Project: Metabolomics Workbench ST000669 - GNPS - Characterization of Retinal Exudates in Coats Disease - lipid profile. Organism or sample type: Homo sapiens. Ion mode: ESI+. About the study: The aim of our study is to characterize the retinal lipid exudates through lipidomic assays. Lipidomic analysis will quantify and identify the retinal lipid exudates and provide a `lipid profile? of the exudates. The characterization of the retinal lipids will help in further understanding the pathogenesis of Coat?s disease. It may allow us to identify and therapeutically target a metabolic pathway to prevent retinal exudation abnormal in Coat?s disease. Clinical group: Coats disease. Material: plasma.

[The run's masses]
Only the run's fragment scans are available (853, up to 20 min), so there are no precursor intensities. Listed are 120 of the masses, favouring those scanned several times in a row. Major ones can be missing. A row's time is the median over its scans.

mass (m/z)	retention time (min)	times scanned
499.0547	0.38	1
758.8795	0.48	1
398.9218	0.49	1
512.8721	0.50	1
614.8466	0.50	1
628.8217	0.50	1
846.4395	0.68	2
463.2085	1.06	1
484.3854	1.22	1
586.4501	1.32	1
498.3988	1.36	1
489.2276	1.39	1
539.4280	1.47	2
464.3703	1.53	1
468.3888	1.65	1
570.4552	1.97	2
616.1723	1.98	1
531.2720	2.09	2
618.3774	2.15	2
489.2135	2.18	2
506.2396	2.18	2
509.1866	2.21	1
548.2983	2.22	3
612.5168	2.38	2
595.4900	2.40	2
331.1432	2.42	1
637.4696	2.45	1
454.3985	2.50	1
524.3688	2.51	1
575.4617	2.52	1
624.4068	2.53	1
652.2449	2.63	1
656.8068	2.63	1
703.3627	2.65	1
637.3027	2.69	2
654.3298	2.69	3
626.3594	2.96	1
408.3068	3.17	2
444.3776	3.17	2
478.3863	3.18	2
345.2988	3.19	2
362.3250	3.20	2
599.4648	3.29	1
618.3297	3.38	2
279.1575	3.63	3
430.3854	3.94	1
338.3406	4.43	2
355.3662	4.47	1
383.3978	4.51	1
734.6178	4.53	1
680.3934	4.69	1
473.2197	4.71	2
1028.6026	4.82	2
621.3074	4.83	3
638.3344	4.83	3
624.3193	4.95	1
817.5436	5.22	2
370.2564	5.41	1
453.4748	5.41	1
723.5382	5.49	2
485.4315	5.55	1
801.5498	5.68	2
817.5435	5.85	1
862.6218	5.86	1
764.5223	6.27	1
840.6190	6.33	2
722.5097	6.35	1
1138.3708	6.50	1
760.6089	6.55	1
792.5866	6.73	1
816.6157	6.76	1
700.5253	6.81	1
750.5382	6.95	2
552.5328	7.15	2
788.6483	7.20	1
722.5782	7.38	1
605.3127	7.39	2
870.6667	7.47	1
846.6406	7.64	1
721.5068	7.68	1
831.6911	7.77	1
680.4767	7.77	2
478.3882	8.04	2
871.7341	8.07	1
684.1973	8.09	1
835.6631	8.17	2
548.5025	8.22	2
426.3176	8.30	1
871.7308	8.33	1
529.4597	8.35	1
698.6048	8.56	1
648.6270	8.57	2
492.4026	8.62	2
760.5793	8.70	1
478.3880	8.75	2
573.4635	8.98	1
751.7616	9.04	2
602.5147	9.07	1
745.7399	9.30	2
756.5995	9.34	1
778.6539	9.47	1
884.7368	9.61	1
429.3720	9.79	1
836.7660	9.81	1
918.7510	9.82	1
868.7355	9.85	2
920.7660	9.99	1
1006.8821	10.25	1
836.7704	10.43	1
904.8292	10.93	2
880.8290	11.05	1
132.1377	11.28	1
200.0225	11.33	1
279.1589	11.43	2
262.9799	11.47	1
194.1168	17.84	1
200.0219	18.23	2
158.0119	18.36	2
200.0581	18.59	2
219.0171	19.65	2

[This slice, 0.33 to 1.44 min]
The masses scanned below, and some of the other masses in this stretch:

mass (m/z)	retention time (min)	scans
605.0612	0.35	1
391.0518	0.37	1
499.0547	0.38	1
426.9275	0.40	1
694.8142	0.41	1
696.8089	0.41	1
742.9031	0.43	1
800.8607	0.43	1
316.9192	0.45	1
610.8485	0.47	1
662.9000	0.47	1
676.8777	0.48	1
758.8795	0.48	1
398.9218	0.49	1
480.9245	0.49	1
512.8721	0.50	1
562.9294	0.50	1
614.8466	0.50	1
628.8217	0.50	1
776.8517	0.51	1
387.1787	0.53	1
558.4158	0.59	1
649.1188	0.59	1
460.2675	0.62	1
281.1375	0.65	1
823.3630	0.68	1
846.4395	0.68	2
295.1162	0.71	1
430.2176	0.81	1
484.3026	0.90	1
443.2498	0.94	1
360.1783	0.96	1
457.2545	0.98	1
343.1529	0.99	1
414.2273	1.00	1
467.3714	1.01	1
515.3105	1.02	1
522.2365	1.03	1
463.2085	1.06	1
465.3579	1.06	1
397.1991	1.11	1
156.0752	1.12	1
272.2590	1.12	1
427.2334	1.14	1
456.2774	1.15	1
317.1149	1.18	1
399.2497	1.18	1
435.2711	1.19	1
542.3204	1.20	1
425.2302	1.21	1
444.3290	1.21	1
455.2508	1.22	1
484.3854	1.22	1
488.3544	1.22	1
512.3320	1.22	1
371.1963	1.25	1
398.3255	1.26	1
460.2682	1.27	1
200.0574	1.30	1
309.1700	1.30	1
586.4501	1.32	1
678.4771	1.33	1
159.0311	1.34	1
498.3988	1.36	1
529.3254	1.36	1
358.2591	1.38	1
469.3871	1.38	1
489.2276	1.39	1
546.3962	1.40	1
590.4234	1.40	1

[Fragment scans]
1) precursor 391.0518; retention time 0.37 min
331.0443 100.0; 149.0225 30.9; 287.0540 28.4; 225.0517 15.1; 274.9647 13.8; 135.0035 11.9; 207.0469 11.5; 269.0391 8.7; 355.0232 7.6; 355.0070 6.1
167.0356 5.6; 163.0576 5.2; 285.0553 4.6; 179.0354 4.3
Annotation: Formula candidates: C16H15N4O4S2+ 0.17.

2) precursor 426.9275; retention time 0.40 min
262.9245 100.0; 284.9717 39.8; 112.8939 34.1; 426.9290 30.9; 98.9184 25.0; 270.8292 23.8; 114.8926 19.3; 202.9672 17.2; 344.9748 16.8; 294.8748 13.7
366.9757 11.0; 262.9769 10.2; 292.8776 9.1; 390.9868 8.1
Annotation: Reads as inorganic or metal-containing ion.

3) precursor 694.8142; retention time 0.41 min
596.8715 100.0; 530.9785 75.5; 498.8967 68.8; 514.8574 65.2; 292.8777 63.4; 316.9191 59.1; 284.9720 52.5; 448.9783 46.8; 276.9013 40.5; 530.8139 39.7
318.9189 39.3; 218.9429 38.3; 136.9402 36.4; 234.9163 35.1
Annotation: Reads as inorganic or metal-containing ion.

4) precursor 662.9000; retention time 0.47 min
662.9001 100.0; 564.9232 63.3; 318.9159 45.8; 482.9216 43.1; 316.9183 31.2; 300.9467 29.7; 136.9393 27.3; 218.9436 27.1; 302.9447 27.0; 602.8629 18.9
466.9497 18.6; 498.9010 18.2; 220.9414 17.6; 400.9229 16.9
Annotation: Reads as inorganic or metal-containing ion.

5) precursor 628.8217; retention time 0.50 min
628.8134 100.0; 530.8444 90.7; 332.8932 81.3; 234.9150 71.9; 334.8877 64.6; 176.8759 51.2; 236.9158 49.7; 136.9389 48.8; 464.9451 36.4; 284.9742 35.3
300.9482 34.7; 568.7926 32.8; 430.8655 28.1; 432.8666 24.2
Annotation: Reads as inorganic or metal-containing ion.

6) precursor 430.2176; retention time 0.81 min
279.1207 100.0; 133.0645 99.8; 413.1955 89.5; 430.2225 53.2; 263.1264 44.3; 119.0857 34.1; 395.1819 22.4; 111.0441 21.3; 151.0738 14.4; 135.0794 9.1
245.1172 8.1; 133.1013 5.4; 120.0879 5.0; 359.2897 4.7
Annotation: Precursor loses H2O + NH3 to 395.1819. Fragments with one fitting formula: 133.1013 C10H13+, 119.0857 C9H11+.

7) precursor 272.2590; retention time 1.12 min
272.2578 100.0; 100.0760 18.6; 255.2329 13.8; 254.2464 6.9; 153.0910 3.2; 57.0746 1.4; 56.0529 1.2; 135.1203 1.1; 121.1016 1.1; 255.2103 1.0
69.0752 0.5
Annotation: Composition C16H34NO2+; not identified further.
Assigned peaks: 100.0760 = C5H10NO+; 121.1016 = C9H13+; 254.2464 = C16H32NO+; 255.2329 = C16H31O2+; 272.2578 = C16H34NO2+ precursor

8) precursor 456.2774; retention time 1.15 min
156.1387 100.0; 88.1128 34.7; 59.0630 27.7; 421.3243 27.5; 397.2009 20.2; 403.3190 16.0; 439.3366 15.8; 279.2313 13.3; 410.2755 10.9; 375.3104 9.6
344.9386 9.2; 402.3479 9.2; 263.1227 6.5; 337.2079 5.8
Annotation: Formula candidates: C24H42NO5S+ 0.11. Fragments with one fitting formula: 156.1387 C9H18NO+, 88.1128 C5H14N+.

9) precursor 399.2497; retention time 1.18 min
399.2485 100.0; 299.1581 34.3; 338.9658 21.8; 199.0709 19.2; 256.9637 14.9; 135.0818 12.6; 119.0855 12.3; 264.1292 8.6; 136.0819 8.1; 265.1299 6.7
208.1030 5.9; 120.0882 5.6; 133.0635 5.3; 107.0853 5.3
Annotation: Best ion formula, uncertain: C18H40O7P+. A better scan would help confirm this.

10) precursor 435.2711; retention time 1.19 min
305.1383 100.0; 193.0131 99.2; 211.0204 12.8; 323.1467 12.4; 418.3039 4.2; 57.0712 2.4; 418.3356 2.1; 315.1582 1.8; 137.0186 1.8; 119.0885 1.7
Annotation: Likely formula C25H38O6 ([M+H]+, ion C25H39O6+). Likely class: Benzene and substituted derivatives.
Assigned peaks: 193.0131 = C9H5O5+; 305.1383 = C17H21O5+; 323.1467 = C17H23O6+
Candidates for C25H38O6 [M+H]+, with the chance of each: 2,5-bis(octoxycarbonyl)benzoic acid, CCCCCCCCOC(=O)c1ccc(C(=O)OCCCCCCCC)c(C(=O)O)c1: 0.10; 2,5-bis(2-ethylhexoxycarbonyl)benzoic acid, CCCCC(CC)COC(=O)c1ccc(C(=O)OCC(CC)CCCC)c(C(=O)O)c1: 0.09; 2,4-Di-(2-ethylhexyl) trimellitate, CCCCC(CC)COC(=O)c1ccc(C(=O)O)c(C(=O)OCC(CC)CCCC)c1: 0.06; 3,4-bis(2-ethylhexoxycarbonyl)benzoic acid, CCCCC(CC)COC(=O)c1ccc(C(=O)O)cc1C(=O)OCC(CC)CCCC: 0.03; something else: 0.72

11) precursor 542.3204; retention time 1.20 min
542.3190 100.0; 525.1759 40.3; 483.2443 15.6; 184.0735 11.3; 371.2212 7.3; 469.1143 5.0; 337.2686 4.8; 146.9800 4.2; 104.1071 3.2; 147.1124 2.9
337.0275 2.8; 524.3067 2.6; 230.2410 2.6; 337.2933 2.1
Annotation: Best ion formula, uncertain: C28H49NO7P+.

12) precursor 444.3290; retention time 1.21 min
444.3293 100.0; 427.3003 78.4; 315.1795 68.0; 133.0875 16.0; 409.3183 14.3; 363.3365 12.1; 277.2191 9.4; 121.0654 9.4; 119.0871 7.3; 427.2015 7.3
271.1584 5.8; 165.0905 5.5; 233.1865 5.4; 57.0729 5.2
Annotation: Best ion formula, uncertain: C24H46NO6+. A better scan would help confirm this.
Assigned peaks: 121.0654 = C8H9O+; 165.0905 = C10H13O2+; 315.1795 = C16H27O6+; 409.3183 = C24H43NO4+•; 444.3293 = C24H46NO6+ precursor

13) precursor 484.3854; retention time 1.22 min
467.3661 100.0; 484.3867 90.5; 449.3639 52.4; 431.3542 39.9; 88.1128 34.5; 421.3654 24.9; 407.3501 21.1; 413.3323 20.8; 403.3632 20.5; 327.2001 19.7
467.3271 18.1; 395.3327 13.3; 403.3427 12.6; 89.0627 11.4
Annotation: Fragments with one fitting formula: 88.1128 C5H14N+.

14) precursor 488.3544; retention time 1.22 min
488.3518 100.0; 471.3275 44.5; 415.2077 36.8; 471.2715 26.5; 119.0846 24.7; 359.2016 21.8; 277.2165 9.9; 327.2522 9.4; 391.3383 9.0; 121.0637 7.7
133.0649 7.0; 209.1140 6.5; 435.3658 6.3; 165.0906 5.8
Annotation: Precursor loses NH3 to 471.3275. Fragments with one fitting formula: 119.0846 C9H11+.

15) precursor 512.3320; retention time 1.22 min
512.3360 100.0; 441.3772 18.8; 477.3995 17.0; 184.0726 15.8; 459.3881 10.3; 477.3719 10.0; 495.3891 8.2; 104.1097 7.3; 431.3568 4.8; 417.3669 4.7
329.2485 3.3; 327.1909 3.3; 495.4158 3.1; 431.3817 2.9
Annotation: Best ion formula, uncertain: C24H51NO8P+.

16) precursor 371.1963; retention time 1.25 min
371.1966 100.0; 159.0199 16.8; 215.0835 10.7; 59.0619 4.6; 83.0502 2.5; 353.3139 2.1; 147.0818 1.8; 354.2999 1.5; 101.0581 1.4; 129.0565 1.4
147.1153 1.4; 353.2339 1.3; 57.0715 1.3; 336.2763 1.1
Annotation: Reads as metal adduct ion.

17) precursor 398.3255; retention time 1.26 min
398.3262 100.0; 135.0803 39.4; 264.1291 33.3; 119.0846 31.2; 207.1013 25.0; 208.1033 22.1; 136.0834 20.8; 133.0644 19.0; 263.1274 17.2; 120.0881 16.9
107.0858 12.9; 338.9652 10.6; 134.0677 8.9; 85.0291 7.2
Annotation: Best ion formula, uncertain: C23H44NO4+.

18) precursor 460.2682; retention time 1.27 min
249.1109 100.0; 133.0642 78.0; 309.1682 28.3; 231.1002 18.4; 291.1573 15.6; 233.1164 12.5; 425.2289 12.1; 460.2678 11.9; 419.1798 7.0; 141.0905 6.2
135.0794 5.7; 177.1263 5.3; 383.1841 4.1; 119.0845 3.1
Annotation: Likely formula C26H34O6 ([M+NH4]+, ion C26H38NO6+).
Assigned peaks: 133.0642 = C9H9O+; 135.0794 = C9H11O+; 141.0905 = C8H13O2+; 177.1263 = C12H17O+; 231.1002 = C14H15O3+; 233.1164 = C14H17O3+; 249.1109 = C14H17O4+; 291.1573 = C17H23O4+; 309.1682 = C17H25O5+; 383.1841 = C23H27O5+; 425.2289 = C26H33O5+; 460.2678 = C26H38NO6+ precursor

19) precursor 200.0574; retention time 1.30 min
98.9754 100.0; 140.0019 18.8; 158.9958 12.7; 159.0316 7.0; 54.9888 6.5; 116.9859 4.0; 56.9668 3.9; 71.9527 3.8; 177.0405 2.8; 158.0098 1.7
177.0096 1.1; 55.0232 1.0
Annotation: Reads as calcium adduct ion (CaC7H14NO3+).

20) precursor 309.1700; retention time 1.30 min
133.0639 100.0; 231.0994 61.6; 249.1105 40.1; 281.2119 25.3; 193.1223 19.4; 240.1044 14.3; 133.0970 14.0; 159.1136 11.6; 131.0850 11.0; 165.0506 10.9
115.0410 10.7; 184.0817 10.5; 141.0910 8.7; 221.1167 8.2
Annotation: Likely formula C17H24O5 ([M+H]+, ion C17H25O5+). A better scan would help confirm this.
Assigned peaks: 131.0850 = C10H11+; 133.0639 = C9H9O+; 141.0910 = C8H13O2+; 193.1223 = C12H17O2+; 221.1167 = C13H17O3+; 249.1105 = C14H17O4+

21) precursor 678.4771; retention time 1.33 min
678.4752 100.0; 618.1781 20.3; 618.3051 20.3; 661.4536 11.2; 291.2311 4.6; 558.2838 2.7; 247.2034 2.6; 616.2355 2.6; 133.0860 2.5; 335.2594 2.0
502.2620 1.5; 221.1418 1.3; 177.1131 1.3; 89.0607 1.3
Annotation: Best ion formula, uncertain: C35H68NO11+. A better scan would help confirm this.

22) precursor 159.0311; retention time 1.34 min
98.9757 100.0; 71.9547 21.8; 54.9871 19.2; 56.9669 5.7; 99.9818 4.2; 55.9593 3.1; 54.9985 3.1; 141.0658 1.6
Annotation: Reads as inorganic or metal-containing ion.

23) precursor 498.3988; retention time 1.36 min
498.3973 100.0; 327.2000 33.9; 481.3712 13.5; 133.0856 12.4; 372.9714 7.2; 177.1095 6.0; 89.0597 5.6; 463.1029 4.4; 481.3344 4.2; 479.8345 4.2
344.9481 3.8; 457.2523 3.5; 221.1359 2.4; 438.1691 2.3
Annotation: Best ion formula, uncertain: C25H56NO8+. This spectrum alone may not be enough to confirm it.
Assigned peaks: 89.0597 = C4H9O2+; 133.0856 = C6H13O3+; 327.2000 = C14H31O8+; 481.3712 = C25H53O8+; 498.3973 = C25H56NO8+ precursor
Candidates for C25H52O8 [M+NH4]+, with the chance of each: CCCCCCCCCCCOCCOCCOCCOCCOCCOCCOCCO: 0.38; something else: 0.62

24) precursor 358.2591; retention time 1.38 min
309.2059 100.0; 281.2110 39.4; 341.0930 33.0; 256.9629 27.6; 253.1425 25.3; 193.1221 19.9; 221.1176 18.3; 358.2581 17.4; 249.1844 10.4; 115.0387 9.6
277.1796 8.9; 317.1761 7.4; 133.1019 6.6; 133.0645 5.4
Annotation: Best ion formula, uncertain: C19H36NO5+.
Assigned peaks: 115.0387 = C5H7O3+; 133.0645 = C9H9O+; 133.1019 = C10H13+; 193.1221 = C12H17O2+; 249.1844 = C16H25O2+; 277.1796 = C17H25O3+; 281.2110 = C17H29O3+; 309.2059 = C18H29O4+; 358.2581 = C19H36NO5+ precursor

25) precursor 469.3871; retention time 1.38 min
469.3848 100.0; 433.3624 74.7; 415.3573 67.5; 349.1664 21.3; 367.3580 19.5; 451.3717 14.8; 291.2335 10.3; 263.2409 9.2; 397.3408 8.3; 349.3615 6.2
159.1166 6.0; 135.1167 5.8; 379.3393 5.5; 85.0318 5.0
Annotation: Precursor loses 3 H2O to 415.3573. Fragments with one fitting formula: 159.1166 C12H15+, 135.1167 C10H15+.

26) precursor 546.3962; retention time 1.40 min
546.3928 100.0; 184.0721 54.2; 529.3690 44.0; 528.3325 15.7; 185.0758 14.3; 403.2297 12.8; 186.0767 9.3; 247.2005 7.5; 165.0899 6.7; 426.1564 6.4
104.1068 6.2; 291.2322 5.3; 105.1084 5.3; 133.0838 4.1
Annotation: Precursor loses NH3 to 529.3690. Fragments with one fitting formula: 104.1068 C5H14NO+.

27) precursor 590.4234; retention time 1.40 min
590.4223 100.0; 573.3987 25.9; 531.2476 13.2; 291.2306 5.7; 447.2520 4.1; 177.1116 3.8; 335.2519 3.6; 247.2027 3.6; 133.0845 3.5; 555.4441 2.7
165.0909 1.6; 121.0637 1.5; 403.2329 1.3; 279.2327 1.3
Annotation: [M+NH4]+ of C31H56O9; a weak lead is CCCCCCCCCc1ccc(OCCOCCOCCOCCOCCOCCOCCOCCO)cc1 or something close to it.
Assigned peaks: 121.0637 = C8H9O+; 165.0909 = C10H13O2+; 279.2327 = C18H31O2+; 291.2306 = C19H31O2+; 403.2329 = C20H35O8+; 573.3987 = C31H57O9+; 590.4223 = C31H60NO9+ precursor
Candidates for C31H56O9 [M+NH4]+, with the chance of each: CCCCCCCCCc1ccc(OCCOCCOCCOCCOCCOCCOCCOCCO)cc1: 0.43; CCCCCCC(C)(C)c1ccc(OCCOCCOCCOCCOCCOCCOCCOCCO)cc1: 0.11; CCCCC(CCCC)c1ccc(OCCOCCOCCOCCOCCOCCOCCOCCO)cc1: 0.04; CCC(C)CCC(CC)c1ccc(OCCOCCOCCOCCOCCOCCOCCOCCO)cc1: 0.04; something else: 0.38

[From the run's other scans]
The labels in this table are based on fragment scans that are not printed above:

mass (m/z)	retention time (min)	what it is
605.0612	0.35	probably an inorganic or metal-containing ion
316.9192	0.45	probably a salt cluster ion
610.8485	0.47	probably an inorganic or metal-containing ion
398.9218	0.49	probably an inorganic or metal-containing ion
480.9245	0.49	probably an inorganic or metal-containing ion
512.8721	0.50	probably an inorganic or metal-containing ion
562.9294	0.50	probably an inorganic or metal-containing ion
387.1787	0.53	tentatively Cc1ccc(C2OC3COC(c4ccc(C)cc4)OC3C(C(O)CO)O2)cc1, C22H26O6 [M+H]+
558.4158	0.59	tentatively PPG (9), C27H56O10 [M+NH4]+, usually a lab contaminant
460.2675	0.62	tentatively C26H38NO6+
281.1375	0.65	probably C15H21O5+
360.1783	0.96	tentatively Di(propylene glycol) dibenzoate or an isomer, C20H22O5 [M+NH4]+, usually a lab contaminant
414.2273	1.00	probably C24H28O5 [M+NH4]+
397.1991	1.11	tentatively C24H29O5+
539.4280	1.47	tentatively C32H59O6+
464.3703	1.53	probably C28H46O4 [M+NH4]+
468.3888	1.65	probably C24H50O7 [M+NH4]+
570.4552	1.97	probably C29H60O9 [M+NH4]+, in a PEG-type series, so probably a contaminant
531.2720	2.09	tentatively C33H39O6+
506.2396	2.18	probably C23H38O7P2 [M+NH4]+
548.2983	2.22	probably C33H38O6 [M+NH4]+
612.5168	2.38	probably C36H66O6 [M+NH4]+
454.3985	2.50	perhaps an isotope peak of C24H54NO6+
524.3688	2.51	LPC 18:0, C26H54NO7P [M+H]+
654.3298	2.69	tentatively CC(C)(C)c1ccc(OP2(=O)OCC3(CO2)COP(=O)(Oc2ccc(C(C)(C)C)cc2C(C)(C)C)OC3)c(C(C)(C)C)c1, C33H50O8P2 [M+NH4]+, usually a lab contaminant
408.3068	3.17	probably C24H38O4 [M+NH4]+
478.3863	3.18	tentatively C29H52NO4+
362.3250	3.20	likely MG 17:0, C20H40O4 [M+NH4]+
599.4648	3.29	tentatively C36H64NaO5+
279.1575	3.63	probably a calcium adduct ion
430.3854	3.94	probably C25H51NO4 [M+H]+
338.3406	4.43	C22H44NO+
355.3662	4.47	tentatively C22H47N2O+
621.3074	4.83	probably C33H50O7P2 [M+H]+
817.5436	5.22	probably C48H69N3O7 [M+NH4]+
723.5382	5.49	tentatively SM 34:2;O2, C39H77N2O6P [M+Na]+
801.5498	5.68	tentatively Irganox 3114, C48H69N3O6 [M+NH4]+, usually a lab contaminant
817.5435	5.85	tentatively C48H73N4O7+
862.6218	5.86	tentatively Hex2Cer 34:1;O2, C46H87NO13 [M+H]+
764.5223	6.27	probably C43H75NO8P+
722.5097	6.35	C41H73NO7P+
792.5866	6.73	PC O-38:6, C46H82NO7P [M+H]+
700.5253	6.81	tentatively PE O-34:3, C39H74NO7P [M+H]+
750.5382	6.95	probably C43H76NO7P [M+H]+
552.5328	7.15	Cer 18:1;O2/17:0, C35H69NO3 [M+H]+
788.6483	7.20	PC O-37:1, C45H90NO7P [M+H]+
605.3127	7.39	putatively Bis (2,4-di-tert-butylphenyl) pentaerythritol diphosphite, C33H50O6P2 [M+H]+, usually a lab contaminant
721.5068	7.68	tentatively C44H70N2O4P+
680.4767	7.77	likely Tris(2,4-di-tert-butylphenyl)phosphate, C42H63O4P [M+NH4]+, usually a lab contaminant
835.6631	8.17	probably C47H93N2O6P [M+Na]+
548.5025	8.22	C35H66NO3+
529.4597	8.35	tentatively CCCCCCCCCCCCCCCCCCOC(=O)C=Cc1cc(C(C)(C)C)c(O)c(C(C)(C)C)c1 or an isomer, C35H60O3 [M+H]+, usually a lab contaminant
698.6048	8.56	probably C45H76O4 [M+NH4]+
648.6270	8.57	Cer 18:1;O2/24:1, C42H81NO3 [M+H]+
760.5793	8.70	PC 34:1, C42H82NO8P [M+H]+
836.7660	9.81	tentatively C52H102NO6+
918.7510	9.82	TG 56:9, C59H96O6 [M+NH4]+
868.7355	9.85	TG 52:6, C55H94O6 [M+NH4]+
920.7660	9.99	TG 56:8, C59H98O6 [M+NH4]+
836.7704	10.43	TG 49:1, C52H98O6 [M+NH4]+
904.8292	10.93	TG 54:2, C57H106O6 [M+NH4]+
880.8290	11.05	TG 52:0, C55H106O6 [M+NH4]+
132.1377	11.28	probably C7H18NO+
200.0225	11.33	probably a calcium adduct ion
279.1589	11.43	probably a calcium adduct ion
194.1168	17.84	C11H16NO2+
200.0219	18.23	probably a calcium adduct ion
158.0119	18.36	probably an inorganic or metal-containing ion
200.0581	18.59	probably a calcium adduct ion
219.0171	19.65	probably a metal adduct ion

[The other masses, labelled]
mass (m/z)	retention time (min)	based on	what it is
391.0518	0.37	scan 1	unassigned
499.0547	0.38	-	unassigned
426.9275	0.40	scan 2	probably an inorganic or metal-containing ion
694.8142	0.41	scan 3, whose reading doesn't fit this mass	unassigned
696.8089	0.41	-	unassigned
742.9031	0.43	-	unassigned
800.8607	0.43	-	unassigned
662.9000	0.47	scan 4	probably an inorganic or metal-containing ion
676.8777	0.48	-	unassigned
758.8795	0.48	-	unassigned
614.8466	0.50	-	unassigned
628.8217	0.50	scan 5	probably an inorganic or metal-containing ion
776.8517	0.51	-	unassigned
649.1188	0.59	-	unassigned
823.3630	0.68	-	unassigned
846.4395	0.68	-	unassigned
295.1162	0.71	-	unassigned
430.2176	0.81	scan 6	unassigned
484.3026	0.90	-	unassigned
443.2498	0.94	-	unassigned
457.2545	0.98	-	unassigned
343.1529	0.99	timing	probably [M+H]+ of the molecule that gives 360.1783 (tentatively Di(propylene glycol) dibenzoate or an isomer), usually a lab contaminant
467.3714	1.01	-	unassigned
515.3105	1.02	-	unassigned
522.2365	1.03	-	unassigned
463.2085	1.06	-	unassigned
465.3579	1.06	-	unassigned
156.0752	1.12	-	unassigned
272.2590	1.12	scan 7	C16H34NO2+
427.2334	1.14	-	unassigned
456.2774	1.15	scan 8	unassigned
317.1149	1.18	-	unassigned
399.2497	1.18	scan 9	tentatively C18H40O7P+
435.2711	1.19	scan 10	probably C25H38O6 [M+H]+
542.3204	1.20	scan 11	tentatively C28H49NO7P+
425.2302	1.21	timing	probably [M+H-H2O]+ of the molecule that gives 460.2682 (C26H34O6)
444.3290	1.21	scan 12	tentatively C24H46NO6+
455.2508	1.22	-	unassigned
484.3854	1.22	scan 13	unassigned
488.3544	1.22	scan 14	unassigned
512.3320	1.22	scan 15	tentatively C24H51NO8P+
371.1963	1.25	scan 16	probably a metal adduct ion
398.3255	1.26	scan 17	tentatively C23H44NO4+
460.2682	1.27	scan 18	probably C26H34O6 [M+NH4]+
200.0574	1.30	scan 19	probably a calcium adduct ion
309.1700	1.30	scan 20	probably C17H24O5 [M+H]+
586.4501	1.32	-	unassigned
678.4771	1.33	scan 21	tentatively C35H68NO11+, in a PEG-type series, so probably a contaminant
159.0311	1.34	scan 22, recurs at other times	probably an inorganic or metal-containing ion (perhaps background, or a peak's tail)
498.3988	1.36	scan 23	tentatively C25H56NO8+
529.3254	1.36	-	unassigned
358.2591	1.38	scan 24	tentatively C19H36NO5+
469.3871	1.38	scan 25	unassigned
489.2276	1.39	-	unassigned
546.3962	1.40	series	likely a PEG-type polymer or detergent, in a series with steps of C2H4O
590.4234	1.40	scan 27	tentatively CCCCCCCCCc1ccc(OCCOCCOCCOCCOCCOCCOCCOCCO)cc1 or an isomer, C31H56O9 [M+NH4]+, usually a lab contaminant
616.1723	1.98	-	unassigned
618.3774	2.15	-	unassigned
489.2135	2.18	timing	probably [M+H]+ of the molecule that gives 506.2396 (C23H38O7P2)
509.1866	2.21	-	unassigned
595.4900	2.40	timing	probably [M+H]+ of the molecule that gives 612.5168 (C36H66O6)
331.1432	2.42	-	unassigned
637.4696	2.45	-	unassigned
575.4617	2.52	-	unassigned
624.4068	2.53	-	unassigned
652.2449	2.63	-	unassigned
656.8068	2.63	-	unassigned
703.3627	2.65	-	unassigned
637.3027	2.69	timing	probably [M+H]+ of the molecule that gives 654.3298 (C33H50O8P2), usually a lab contaminant
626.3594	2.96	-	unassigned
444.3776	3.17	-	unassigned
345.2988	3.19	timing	probably [M+H]+ of the molecule that gives 362.3250 (likely MG 17:0)
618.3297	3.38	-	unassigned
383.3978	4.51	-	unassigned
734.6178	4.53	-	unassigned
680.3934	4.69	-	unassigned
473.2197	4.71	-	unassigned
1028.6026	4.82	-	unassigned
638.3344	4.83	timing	probably [M+NH4]+ of the molecule that gives 621.3074 (C33H50O7P2)
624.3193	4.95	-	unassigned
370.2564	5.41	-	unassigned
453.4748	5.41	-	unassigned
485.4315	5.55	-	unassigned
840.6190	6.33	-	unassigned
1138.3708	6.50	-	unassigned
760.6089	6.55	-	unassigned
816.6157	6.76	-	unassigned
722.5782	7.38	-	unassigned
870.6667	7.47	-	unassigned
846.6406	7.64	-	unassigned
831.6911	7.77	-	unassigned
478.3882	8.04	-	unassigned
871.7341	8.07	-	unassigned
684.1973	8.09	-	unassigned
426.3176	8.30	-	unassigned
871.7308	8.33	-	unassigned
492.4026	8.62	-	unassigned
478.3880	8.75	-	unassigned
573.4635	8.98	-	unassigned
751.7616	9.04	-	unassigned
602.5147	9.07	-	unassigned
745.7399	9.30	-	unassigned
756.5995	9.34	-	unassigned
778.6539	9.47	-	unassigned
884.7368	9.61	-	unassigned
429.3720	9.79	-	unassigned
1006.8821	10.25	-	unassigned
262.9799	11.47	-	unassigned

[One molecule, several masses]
- At 0.96 min, 2 masses probably come from one molecule, tentatively Di(propylene glycol) dibenzoate or an isomer (C20H22O5), usually a lab contaminant: 360.1783 [M+NH4]+ and 343.1529 [M+H]+.
- At 1.27 min, 2 masses probably come from one molecule, C26H34O6: 460.2682 [M+NH4]+ and 425.2302 [M+H-H2O]+.
- At 2.18 min, 2 masses probably come from one molecule, C23H38O7P2: 506.2396 [M+NH4]+ and 489.2135 [M+H]+.
- At 2.38 min, 2 masses probably come from one molecule, C36H66O6: 612.5168 [M+NH4]+ and 595.4900 [M+H]+.
- At 2.69 min, 2 masses probably come from one molecule, tentatively CC(C)(C)c1ccc(OP2(=O)OCC3(CO2)COP(=O)(Oc2ccc(C(C)(C)C)cc2C(C)(C)C)OC3)c(C(C)(C)C)c1 (C33H50O8P2), usually a lab contaminant: 654.3298 [M+NH4]+ and 637.3027 [M+H]+.
- At 3.20 min, 2 masses probably come from one molecule, likely MG 17:0 (C20H40O4): 362.3250 [M+NH4]+ and 345.2988 [M+H]+.
- At 4.83 min, 2 masses probably come from one molecule, C33H50O7P2: 621.3074 [M+H]+ and 638.3344 [M+NH4]+.